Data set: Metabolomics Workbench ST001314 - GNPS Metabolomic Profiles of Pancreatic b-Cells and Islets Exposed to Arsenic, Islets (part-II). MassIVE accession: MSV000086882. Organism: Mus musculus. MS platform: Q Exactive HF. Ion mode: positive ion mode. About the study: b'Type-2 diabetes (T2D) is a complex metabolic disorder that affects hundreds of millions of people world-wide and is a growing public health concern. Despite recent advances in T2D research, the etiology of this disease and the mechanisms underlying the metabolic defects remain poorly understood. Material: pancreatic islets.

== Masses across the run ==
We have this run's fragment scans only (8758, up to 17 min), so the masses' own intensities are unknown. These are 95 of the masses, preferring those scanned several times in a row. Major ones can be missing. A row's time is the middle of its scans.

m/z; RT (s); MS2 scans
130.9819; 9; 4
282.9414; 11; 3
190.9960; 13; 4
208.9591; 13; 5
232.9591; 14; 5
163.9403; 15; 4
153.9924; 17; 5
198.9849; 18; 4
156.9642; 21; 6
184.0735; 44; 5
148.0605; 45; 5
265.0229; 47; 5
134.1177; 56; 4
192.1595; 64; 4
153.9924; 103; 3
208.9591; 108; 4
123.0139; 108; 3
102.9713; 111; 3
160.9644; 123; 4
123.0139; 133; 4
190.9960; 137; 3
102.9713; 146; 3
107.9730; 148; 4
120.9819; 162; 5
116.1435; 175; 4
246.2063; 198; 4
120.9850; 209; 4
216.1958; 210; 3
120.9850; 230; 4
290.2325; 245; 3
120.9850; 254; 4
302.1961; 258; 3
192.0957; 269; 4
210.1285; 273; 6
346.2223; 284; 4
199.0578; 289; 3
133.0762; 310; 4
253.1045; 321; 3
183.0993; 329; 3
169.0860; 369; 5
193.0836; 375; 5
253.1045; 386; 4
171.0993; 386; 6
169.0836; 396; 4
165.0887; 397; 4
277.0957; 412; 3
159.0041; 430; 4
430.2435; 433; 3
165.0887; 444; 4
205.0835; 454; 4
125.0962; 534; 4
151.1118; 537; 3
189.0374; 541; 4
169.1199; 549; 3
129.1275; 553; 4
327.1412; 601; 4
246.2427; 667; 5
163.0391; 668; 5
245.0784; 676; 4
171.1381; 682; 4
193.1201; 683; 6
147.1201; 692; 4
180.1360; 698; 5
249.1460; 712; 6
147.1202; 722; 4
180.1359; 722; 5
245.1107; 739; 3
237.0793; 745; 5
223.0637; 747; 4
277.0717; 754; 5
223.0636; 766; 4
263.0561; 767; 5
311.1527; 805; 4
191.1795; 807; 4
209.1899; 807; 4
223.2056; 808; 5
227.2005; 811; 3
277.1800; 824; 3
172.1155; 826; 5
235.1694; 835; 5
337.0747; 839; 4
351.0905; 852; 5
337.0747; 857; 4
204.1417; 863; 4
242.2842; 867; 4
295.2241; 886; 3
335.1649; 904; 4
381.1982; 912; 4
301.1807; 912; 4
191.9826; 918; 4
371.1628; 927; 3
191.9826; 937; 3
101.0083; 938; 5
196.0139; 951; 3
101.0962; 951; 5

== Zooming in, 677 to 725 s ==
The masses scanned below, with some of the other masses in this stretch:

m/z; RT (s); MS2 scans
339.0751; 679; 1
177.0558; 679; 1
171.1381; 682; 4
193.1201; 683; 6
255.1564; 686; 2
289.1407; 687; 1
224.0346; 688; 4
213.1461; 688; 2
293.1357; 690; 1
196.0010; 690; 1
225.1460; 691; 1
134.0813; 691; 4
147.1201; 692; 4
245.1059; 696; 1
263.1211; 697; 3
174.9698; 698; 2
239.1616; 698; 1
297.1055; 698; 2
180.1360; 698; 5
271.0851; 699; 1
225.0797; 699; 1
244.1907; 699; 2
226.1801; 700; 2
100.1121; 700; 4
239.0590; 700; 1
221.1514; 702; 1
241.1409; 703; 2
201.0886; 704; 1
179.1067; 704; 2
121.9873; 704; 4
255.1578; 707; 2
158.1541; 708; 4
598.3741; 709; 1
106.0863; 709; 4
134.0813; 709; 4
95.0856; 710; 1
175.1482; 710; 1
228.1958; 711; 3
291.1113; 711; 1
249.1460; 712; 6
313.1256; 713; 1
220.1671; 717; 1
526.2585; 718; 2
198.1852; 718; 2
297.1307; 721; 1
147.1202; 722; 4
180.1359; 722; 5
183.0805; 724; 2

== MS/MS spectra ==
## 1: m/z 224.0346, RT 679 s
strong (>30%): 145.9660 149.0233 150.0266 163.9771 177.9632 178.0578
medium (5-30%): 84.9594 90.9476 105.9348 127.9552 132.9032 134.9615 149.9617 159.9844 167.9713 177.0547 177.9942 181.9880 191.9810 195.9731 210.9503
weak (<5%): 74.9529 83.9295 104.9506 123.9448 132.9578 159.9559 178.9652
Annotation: Likely inorganic or metal-containing ion. Estimated probability 0.80.

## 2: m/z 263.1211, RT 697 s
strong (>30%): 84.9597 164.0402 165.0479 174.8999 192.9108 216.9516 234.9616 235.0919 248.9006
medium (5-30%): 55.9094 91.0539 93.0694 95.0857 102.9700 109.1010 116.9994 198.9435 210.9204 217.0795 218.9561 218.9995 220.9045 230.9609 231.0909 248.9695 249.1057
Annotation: No confident match or formula.

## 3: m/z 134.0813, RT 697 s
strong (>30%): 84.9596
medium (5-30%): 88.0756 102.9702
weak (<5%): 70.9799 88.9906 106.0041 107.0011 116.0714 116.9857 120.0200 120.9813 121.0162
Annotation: Ion formula probably C5H12NO3+. Another ion of the same compound would help confirm this. Some main peaks are unassigned, so the spectrum may be mixed.

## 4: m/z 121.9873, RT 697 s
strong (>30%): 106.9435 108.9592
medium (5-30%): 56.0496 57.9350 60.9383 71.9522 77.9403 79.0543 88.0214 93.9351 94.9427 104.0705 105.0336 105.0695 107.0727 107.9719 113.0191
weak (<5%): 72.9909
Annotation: Likely inorganic or metal-containing ion. Estimated probability 0.80.

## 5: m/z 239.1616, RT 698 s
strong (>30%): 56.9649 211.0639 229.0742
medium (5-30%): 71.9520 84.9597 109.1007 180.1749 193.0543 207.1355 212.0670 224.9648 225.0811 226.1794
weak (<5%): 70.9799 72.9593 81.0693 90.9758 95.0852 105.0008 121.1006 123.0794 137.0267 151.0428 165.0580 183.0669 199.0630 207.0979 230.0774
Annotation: Precursor loses CH4O to 207.1355.

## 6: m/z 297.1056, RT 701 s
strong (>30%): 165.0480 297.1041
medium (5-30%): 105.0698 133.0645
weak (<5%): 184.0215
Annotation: Ion formula probably C17H17N2OS+. Estimated probability 0.89.
Peak assignments:
297.1041 = precursor
165.0480 = C8H9N2S+
133.0645 = C9H9O+
105.0698 = C8H9+

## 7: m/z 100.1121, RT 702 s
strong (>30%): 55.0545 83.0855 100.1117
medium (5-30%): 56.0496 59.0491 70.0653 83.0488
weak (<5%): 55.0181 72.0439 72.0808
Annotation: The ion is C6H14N+. Estimated probability 1.00. Likely class: Organonitrogen compounds.
Peak assignments:
100.1117 = precursor
83.0855 = C6H11+ (NH3 lost)
72.0808 = C4H10N+ (C2H4 lost)
70.0653 = C4H8N+ (C2H6 lost)
56.0496 = C3H6N+ (C3H8 lost)
55.0545 = C4H7+ (C2H7N lost)

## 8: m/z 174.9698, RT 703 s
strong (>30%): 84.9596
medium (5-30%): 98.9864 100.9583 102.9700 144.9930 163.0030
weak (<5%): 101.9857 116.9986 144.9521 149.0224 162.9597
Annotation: Likely inorganic or metal-containing ion. Estimated probability 0.80.

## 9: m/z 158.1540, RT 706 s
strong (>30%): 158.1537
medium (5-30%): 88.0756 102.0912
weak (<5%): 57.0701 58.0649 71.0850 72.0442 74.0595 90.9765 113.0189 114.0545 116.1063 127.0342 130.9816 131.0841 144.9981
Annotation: C9H20NO+; most likely C9H19NO as [M+H]+. No structure assigned. Estimated probability 0.93.
Peak assignments:
158.1537 = precursor
116.1063 = C6H14NO+ (C3H6 lost)
102.0912 = C5H12NO+ (C4H8 lost)
88.0756 = C4H10NO+ (C5H10 lost)
74.0595 = C3H8NO+ (C6H12 lost)
72.0442 = C3H6NO+ (C6H14 lost)
71.0850 = C5H11+ (C4H9NO lost)
58.0649 = C3H8N+
57.0701 = C4H9+

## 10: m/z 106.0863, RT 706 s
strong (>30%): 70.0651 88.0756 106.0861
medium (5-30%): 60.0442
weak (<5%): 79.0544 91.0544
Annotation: The ion is C4H12NO2+. Estimated probability 1.00. Likely class: Organonitrogen compounds.
Peak assignments:
106.0861 = precursor
88.0756 = C4H10NO+ (H2O lost)
70.0651 = C4H8N+ (2 H2O lost)
60.0442 = C2H6NO+ (C2H6O lost)

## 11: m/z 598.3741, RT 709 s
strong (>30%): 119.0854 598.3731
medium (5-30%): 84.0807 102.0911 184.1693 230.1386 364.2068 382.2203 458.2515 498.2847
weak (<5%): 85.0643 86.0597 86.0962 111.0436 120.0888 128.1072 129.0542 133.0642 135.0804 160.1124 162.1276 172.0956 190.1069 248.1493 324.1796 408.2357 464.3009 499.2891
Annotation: Not annotated.

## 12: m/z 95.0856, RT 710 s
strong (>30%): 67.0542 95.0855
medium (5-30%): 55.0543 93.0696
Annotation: The ion is C7H11+. Estimated probability 0.99.
Peak assignments:
95.0855 = precursor
67.0542 = C5H7+ (C2H4 lost)
55.0543 = C4H7+ (C3H4 lost)

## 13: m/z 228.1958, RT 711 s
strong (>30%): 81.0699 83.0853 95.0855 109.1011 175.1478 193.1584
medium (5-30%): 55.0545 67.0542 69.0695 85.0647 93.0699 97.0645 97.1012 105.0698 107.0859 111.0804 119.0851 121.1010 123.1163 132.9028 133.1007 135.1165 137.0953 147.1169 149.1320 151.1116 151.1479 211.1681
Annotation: The ion is C13H26NO2+. Estimated probability 1.00. Likely class: Fatty Acyls.
Peak assignments:
193.1584 = C13H21O+ (H2O + NH3 lost)
175.1478 = C13H19+ (2 H2O + NH3 lost)
151.1479 = C11H19+ (C2H7NO2 lost)
151.1116 = C10H15O+
149.1320 = C11H17+
147.1169 = C11H15+
135.1165 = C10H15+
133.1007 = C10H13+
123.1163 = C9H15+
121.1010 = C9H13+
119.0851 = C9H11+
111.0804 = C7H11O+
109.1011 = C8H13+
107.0859 = C8H11+
105.0698 = C8H9+
97.1012 = C7H13+
97.0645 = C6H9O+
95.0855 = C7H11+
93.0699 = C7H9+
85.0647 = C5H9O+
83.0853 = C6H11+
81.0699 = C6H9+
69.0695 = C5H9+
67.0542 = C5H7+
55.0545 = C4H7+

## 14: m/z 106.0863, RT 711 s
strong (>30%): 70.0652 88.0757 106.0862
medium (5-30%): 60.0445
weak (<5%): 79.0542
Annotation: C4H11NO2, seen as [M+H]+; assigned to Diethanolamine, OCCNCCO. Estimated probability 0.92. Likely class: Organonitrogen compounds.
Chance of each structure for C4H11NO2 [M+H]+:
Diethanolamine, OCCNCCO 0.92
something else 0.08
Peak assignments:
106.0862 = precursor
88.0757 = C4H10NO+ (H2O lost)
70.0652 = C4H8N+ (2 H2O lost)
60.0445 = C2H6NO+ (C2H6O lost)

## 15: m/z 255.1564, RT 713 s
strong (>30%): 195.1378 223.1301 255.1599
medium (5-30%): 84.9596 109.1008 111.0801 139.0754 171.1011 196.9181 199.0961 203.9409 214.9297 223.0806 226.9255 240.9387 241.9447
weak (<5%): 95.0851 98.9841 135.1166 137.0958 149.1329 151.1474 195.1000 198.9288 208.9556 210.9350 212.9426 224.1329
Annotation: Precursor loses CH4O to 223.1301.

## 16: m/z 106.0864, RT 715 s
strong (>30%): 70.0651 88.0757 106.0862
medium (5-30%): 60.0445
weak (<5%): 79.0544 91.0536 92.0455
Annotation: C4H11NO2, seen as [M+H]+; assigned to Diethanolamine, OCCNCCO. Estimated probability 0.92. Likely class: Organonitrogen compounds.
Chance of each structure for C4H11NO2 [M+H]+:
Diethanolamine, OCCNCCO 0.92
something else 0.08
Peak assignments:
106.0862 = precursor
88.0757 = C4H10NO+ (H2O lost)
70.0651 = C4H8N+ (2 H2O lost)
60.0445 = C2H6NO+ (C2H6O lost)

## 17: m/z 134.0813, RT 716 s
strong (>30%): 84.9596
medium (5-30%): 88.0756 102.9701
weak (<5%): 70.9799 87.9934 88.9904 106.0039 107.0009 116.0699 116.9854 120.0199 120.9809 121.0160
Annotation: Ion formula probably C5H12NO3+. Another ion of the same compound would help confirm this. Some main peaks are unassigned, so the spectrum may be mixed.

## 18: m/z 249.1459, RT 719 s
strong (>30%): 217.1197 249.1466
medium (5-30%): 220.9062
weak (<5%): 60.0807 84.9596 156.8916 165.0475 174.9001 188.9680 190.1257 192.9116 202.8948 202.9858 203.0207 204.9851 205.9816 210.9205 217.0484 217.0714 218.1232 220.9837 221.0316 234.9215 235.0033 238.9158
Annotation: Ion formula probably C13H22NaO3+. Another ion of the same compound would help confirm this. Estimated probability 0.85.
Peak assignments:
249.1466 = precursor
217.1197 = C12H18NaO2+ (CH4O lost)

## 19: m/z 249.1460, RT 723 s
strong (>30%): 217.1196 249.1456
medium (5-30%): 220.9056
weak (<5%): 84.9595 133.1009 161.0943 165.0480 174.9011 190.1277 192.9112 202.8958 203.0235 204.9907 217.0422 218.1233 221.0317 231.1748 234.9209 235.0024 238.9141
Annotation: The ion is C13H22NaO3+. Another ion of the same compound would help confirm this. Estimated probability 0.97.
Peak assignments:
249.1456 = precursor
217.1196 = C12H18NaO2+ (CH4O lost)

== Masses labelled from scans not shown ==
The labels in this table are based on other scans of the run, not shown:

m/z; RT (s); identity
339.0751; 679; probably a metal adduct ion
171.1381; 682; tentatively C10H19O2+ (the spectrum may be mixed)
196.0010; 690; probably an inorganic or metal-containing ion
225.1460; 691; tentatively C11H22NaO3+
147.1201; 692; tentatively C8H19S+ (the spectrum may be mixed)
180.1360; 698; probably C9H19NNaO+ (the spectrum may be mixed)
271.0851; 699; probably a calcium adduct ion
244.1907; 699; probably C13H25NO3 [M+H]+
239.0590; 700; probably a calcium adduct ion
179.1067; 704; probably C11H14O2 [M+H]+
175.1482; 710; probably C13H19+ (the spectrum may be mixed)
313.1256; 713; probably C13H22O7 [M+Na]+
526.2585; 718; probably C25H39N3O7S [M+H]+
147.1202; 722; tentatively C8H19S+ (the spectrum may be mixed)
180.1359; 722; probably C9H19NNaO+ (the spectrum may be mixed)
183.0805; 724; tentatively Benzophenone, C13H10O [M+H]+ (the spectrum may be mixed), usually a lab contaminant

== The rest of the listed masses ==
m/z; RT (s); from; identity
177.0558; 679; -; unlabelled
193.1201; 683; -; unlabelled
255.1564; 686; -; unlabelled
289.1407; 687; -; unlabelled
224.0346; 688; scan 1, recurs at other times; probably an inorganic or metal-containing ion (perhaps background, or a peak's tail)
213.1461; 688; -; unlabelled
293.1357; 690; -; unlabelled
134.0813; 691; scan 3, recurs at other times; tentatively C5H12NO3+ (the spectrum may be mixed) (perhaps background, or a peak's tail)
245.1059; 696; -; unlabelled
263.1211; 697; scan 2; unlabelled
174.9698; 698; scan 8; probably an inorganic or metal-containing ion
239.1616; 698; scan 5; unlabelled
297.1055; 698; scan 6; tentatively C17H17N2OS+
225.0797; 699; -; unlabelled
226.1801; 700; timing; probably [M+H-H2O]+ of the molecule that gives 244.1907 (C13H25NO3)
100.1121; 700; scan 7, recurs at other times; C6H14N+ (perhaps background, or a peak's tail)
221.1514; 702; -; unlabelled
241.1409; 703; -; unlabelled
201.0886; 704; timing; probably [M+Na]+ of the molecule that gives 179.1067 (C11H14O2)
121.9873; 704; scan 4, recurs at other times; probably an inorganic or metal-containing ion (perhaps background, or a peak's tail)
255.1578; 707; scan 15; unlabelled
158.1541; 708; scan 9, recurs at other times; probably C9H19NO [M+H]+ (perhaps background, or a peak's tail)
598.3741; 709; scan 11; unlabelled
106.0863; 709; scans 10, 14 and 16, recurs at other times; Diethanolamine, C4H11NO2 [M+H]+, usually a lab contaminant (perhaps background, or a peak's tail)
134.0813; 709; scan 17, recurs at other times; tentatively C5H12NO3+ (the spectrum may be mixed) (perhaps background, or a peak's tail)
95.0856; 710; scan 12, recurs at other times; C7H11+ (perhaps background, or a peak's tail)
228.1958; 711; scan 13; C13H26NO2+
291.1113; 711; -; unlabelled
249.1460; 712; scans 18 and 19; tentatively C13H22NaO3+
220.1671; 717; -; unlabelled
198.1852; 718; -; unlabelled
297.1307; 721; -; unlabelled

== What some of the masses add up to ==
- At 699 s, 2 masses probably come from one molecule, C13H25NO3: 244.1907 [M+H]+ and 226.1801 [M+H-H2O]+.
- At 704 s, 2 masses probably come from one molecule, C11H14O2: 179.1067 [M+H]+ and 201.0886 [M+Na]+.